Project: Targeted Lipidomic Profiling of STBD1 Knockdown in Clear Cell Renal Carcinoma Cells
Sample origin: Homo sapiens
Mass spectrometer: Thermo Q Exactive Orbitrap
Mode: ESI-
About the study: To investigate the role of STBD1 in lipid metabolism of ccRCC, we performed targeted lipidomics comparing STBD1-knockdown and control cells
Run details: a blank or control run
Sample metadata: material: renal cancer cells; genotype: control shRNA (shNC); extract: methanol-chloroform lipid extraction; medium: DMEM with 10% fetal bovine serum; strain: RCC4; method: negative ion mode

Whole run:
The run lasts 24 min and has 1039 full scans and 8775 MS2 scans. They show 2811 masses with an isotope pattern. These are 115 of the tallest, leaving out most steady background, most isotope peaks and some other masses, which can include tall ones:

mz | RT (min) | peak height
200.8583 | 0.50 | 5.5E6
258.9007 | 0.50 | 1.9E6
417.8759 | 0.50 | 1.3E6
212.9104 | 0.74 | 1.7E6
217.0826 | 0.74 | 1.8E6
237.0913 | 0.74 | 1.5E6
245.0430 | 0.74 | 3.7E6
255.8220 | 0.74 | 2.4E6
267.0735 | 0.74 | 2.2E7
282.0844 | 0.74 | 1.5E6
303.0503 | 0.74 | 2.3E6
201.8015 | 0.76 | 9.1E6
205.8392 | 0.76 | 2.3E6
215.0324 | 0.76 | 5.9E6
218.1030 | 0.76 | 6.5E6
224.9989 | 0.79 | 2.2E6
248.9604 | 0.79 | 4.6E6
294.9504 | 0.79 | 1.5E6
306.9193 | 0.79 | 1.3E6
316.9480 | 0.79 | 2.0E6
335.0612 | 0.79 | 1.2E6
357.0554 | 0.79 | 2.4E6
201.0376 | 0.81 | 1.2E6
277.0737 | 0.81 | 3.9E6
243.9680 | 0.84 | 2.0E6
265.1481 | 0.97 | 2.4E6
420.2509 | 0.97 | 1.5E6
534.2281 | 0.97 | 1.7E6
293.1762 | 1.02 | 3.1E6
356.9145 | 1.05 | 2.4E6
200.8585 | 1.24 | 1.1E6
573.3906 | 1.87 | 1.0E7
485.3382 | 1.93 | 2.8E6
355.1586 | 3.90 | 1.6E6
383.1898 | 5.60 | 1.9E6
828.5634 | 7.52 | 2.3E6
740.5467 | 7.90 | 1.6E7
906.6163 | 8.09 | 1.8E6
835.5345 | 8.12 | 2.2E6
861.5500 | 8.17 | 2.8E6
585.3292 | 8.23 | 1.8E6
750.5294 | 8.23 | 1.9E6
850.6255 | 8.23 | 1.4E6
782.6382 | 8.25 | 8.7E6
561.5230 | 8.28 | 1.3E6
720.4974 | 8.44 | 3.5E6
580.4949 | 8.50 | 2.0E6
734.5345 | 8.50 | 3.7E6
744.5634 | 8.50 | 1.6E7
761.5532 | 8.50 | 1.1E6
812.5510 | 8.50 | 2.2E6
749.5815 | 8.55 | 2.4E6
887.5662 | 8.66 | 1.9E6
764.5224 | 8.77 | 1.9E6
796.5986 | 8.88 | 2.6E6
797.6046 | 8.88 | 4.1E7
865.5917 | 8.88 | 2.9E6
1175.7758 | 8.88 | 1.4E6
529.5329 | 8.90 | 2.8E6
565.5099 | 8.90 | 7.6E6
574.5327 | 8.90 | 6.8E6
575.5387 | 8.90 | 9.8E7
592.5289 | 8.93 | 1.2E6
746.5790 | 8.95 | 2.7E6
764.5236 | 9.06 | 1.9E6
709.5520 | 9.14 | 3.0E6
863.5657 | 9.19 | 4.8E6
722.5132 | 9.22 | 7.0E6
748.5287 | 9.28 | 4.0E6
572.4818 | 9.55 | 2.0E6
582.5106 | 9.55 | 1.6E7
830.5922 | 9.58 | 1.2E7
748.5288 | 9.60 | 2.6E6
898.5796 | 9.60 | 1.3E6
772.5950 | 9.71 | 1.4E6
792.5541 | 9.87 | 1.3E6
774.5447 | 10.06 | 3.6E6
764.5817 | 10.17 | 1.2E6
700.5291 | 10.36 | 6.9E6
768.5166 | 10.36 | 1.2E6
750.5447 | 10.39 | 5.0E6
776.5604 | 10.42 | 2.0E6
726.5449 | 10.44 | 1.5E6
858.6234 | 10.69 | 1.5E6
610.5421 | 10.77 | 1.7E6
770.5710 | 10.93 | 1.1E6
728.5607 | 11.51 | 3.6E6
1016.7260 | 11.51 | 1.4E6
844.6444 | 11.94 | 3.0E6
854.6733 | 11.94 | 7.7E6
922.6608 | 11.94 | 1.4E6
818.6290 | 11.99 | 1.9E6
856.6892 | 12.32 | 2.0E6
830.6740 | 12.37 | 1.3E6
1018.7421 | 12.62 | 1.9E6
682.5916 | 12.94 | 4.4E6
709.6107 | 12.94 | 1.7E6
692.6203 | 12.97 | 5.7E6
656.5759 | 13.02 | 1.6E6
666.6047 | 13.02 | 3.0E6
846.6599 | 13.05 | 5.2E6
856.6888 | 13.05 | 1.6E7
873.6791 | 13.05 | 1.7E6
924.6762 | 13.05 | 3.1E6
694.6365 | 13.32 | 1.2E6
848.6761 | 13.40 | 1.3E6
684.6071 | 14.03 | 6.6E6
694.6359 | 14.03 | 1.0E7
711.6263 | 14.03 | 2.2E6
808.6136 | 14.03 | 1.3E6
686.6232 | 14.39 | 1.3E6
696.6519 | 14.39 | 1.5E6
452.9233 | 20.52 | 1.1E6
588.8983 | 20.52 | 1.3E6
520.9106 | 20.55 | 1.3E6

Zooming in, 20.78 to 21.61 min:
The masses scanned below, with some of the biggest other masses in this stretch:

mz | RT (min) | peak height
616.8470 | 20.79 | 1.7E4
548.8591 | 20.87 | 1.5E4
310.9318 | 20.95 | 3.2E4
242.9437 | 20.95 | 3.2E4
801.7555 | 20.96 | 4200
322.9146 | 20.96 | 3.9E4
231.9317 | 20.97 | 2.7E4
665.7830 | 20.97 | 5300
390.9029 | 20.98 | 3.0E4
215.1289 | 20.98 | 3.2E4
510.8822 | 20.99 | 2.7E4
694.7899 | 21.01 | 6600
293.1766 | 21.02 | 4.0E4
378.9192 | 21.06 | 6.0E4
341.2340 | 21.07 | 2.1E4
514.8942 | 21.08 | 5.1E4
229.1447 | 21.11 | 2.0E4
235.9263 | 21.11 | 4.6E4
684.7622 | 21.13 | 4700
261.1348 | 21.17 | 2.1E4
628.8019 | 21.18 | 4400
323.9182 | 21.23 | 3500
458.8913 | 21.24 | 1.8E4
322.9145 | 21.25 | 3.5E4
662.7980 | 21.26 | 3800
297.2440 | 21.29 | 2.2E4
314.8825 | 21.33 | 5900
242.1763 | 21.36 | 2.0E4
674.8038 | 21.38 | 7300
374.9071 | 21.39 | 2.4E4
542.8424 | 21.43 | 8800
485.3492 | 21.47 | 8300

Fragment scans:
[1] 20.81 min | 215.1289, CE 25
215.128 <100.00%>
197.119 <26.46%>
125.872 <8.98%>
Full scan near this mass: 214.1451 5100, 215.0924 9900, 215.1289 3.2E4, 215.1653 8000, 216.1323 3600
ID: Ion C11H19O4-, likely [M-H]- of C11H20O4; structure open. This scan alone may not settle the call.
Fragment ions: 197.119 = C11H17O3- (loss of H2O); 215.128 = C11H19O4- (precursor)
Ranked candidates for C11H20O4 [M-H]-: Undecanedioic acid, O=C(O)CCCCCCCCCC(=O)O, p=0.37; not listed, p=0.63

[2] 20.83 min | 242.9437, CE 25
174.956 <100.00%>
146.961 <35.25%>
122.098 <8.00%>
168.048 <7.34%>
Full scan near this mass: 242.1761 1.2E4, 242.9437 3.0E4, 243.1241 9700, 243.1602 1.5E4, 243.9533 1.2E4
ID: Reads as inorganic or metal-containing ion. This scan alone may not settle the call. The spectrum may be mixed.

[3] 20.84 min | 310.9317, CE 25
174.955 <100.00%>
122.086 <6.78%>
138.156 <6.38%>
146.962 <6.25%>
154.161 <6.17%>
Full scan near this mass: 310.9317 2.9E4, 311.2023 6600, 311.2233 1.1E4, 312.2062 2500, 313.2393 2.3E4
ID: Reads as inorganic or metal-containing ion.

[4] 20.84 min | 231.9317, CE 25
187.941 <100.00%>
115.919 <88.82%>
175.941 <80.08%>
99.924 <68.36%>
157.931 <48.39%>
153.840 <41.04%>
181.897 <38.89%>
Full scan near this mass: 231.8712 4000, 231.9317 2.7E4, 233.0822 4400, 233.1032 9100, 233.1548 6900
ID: Reads as inorganic or metal-containing ion.

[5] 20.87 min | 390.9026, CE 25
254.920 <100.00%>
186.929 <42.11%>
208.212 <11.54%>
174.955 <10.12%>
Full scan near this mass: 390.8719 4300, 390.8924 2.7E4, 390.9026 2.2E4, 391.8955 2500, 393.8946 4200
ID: Reads as inorganic or metal-containing ion. The spectrum may be mixed.

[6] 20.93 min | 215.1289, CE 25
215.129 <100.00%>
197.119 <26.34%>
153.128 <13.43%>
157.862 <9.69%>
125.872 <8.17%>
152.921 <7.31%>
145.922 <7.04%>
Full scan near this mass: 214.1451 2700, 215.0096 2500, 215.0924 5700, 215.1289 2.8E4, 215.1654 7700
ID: Ion C11H19O4-, likely [M-H]- of C11H20O4; structure open.
Fragment ions: 153.128 = C10H17O- (loss of CH2O3); 197.119 = C11H17O3- (loss of H2O); 215.129 = C11H19O4- (precursor)

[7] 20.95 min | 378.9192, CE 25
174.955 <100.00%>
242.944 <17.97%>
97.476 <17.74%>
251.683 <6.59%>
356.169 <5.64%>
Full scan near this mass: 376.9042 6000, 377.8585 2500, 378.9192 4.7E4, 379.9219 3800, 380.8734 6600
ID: Reads as inorganic or metal-containing ion. This scan alone may not settle the call.

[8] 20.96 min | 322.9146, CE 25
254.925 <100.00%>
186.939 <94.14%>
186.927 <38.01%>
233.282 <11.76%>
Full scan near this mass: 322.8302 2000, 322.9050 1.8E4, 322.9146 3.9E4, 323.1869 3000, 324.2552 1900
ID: Likely salt cluster ion: C2H6O7F3Na2K2-. This scan alone may not settle the call.

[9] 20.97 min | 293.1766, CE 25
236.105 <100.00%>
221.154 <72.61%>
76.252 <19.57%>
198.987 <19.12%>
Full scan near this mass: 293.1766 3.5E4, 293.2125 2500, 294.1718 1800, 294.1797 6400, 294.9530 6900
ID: Ion C17H25O4-, likely [M-H]- of C17H26O4; structure open. This scan alone may not settle the call.
Fragment ions: 221.154 = C14H21O2- (loss of C3H4O2); 236.105 = C13H16O4-•
Ranked candidates for C17H26O4 [M-H]-: CC(C)(C)C1=CC(O)(CCC(=O)O)C=C(C(C)(C)C)C1=O, p=0.33; CCOC(=O)C1=CC(O)(C(C)(C)C)C(=O)C(C(C)(C)C)=C1, p=0.04; (3,5-ditert-butyl-4-hydroxyphenyl) 3-hydroxypropanoate, CC(C)(C)c1cc(OC(=O)CCO)cc(C(C)(C)C)c1O, p=0.04; not listed, p=0.59

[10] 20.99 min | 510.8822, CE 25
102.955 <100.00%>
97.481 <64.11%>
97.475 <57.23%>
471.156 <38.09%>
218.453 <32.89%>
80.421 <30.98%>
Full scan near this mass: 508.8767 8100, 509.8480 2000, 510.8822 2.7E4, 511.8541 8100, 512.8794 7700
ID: Reads as inorganic or metal-containing ion. This scan alone may not settle the call.

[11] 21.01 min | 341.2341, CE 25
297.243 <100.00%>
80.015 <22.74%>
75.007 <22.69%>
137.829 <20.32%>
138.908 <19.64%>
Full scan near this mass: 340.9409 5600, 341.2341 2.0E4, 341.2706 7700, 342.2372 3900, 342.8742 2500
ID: Ion formula C19H33O5-; adduct and structure open. This scan alone may not settle the call.
Fragment ions: 297.243 = C18H33O3- (loss of CO2)

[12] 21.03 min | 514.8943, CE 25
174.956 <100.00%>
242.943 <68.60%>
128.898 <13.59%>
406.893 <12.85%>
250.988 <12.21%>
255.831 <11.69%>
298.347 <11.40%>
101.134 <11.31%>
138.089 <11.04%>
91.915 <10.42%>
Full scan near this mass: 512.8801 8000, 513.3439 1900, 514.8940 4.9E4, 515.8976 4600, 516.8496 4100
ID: Reads as inorganic or metal-containing ion.

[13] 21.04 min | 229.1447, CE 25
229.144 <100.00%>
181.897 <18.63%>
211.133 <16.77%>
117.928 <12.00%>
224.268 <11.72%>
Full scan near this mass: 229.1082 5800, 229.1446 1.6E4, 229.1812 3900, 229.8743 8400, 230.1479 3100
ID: Ion C12H21O4-, likely [M-H]- of C12H22O4; structure open. The spectrum may be mixed.

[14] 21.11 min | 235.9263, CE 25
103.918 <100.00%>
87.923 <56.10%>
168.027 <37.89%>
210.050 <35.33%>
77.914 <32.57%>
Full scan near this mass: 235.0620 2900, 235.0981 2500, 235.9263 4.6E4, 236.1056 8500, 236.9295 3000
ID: Reads as inorganic or metal-containing ion.

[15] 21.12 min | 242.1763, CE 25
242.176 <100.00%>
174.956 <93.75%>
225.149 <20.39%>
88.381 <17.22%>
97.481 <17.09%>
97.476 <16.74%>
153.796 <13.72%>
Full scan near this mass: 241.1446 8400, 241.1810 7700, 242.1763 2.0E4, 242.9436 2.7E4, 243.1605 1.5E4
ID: Best ion formula, uncertain: C13H24NO3-. This scan alone may not settle the call. Some main peaks are unassigned, so the spectrum may be mixed.

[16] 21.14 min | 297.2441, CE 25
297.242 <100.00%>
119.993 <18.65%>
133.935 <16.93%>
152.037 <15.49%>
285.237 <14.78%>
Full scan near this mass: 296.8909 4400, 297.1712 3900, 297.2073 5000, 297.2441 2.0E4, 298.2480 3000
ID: Best ion formula, uncertain: C18H33O3-. May be an in-source fragment.

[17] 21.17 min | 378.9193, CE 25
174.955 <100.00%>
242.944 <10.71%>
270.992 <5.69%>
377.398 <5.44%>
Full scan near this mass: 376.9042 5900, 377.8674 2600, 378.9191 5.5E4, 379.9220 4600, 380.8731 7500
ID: Reads as inorganic or metal-containing ion.

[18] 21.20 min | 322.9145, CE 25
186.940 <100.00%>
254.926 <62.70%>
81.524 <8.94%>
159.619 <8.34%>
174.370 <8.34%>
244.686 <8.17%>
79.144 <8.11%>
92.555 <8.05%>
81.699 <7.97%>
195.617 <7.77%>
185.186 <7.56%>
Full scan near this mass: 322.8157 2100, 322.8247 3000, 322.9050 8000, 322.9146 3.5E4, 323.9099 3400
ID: Likely salt cluster ion: C2H6O7F3Na2K2-.

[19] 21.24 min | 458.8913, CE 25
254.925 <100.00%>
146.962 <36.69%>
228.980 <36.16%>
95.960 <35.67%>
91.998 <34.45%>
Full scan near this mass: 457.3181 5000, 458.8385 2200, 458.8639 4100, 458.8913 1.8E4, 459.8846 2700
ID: Reads as inorganic or metal-containing ion.

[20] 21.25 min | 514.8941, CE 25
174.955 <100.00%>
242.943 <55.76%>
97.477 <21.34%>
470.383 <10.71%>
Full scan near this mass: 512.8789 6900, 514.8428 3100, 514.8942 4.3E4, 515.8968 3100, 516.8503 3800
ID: Reads as inorganic or metal-containing ion. This scan alone may not settle the call.

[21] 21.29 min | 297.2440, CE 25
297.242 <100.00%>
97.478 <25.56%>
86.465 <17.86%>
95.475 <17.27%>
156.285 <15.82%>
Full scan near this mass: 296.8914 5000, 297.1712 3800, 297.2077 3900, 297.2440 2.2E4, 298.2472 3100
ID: Best ion formula, uncertain: C18H33O3-. May be an in-source fragment.

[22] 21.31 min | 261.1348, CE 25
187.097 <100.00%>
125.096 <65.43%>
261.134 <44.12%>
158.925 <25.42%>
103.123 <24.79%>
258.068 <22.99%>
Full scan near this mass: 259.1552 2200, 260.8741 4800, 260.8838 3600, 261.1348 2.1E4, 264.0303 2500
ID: Best ion formula, uncertain: C12H21O6-.

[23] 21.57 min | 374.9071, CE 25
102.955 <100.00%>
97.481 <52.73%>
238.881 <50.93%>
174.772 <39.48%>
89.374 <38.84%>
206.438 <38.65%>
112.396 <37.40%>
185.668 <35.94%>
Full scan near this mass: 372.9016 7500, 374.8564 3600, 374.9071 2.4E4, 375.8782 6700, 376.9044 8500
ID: Best ion formula, uncertain: C12H5Cl2N2O4S2-. This scan alone may not settle the call. Some main peaks are unassigned, so the spectrum may be mixed.

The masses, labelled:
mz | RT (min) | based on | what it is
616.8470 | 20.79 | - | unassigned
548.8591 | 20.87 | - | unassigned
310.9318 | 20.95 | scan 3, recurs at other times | probably an inorganic or metal-containing ion (perhaps background, or a peak's tail)
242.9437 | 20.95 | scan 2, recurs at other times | probably an inorganic or metal-containing ion (perhaps background, or a peak's tail)
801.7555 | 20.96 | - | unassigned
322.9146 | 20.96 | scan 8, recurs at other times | probably a salt cluster ion (perhaps background, or a peak's tail)
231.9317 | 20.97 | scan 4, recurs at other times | probably an inorganic or metal-containing ion (perhaps background, or a peak's tail)
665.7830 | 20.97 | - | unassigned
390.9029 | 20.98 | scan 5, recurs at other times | probably an inorganic or metal-containing ion (perhaps background, or a peak's tail)
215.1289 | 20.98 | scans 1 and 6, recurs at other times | probably C11H20O4 [M-H]- (perhaps background, or a peak's tail)
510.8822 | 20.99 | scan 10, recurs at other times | probably an inorganic or metal-containing ion (perhaps background, or a peak's tail)
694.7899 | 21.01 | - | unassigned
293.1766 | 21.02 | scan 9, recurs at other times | probably C17H26O4 [M-H]- (perhaps background, or a peak's tail)
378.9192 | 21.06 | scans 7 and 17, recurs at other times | probably an inorganic or metal-containing ion (perhaps background, or a peak's tail)
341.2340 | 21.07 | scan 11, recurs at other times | probably C19H33O5- (perhaps background, or a peak's tail)
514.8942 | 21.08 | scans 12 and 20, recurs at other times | probably an inorganic or metal-containing ion (perhaps background, or a peak's tail)
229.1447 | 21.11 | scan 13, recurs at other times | probably C12H22O4 [M-H]- (the spectrum may be mixed) (perhaps background, or a peak's tail)
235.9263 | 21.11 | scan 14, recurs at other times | probably an inorganic or metal-containing ion (perhaps background, or a peak's tail)
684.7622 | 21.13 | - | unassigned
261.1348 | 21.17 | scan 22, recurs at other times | tentatively C12H21O6- (perhaps background, or a peak's tail)
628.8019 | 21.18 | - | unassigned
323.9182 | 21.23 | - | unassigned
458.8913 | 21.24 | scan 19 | probably an inorganic or metal-containing ion
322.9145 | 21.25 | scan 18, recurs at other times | probably a salt cluster ion (perhaps background, or a peak's tail)
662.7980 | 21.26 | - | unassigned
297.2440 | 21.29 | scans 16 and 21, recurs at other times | tentatively C18H33O3- (perhaps background, or a peak's tail)
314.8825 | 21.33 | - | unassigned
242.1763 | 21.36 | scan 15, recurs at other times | tentatively C13H24NO3- (the spectrum may be mixed) (perhaps background, or a peak's tail)
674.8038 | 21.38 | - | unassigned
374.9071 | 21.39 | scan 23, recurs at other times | tentatively C12H5Cl2N2O4S2- (the spectrum may be mixed) (perhaps background, or a peak's tail)
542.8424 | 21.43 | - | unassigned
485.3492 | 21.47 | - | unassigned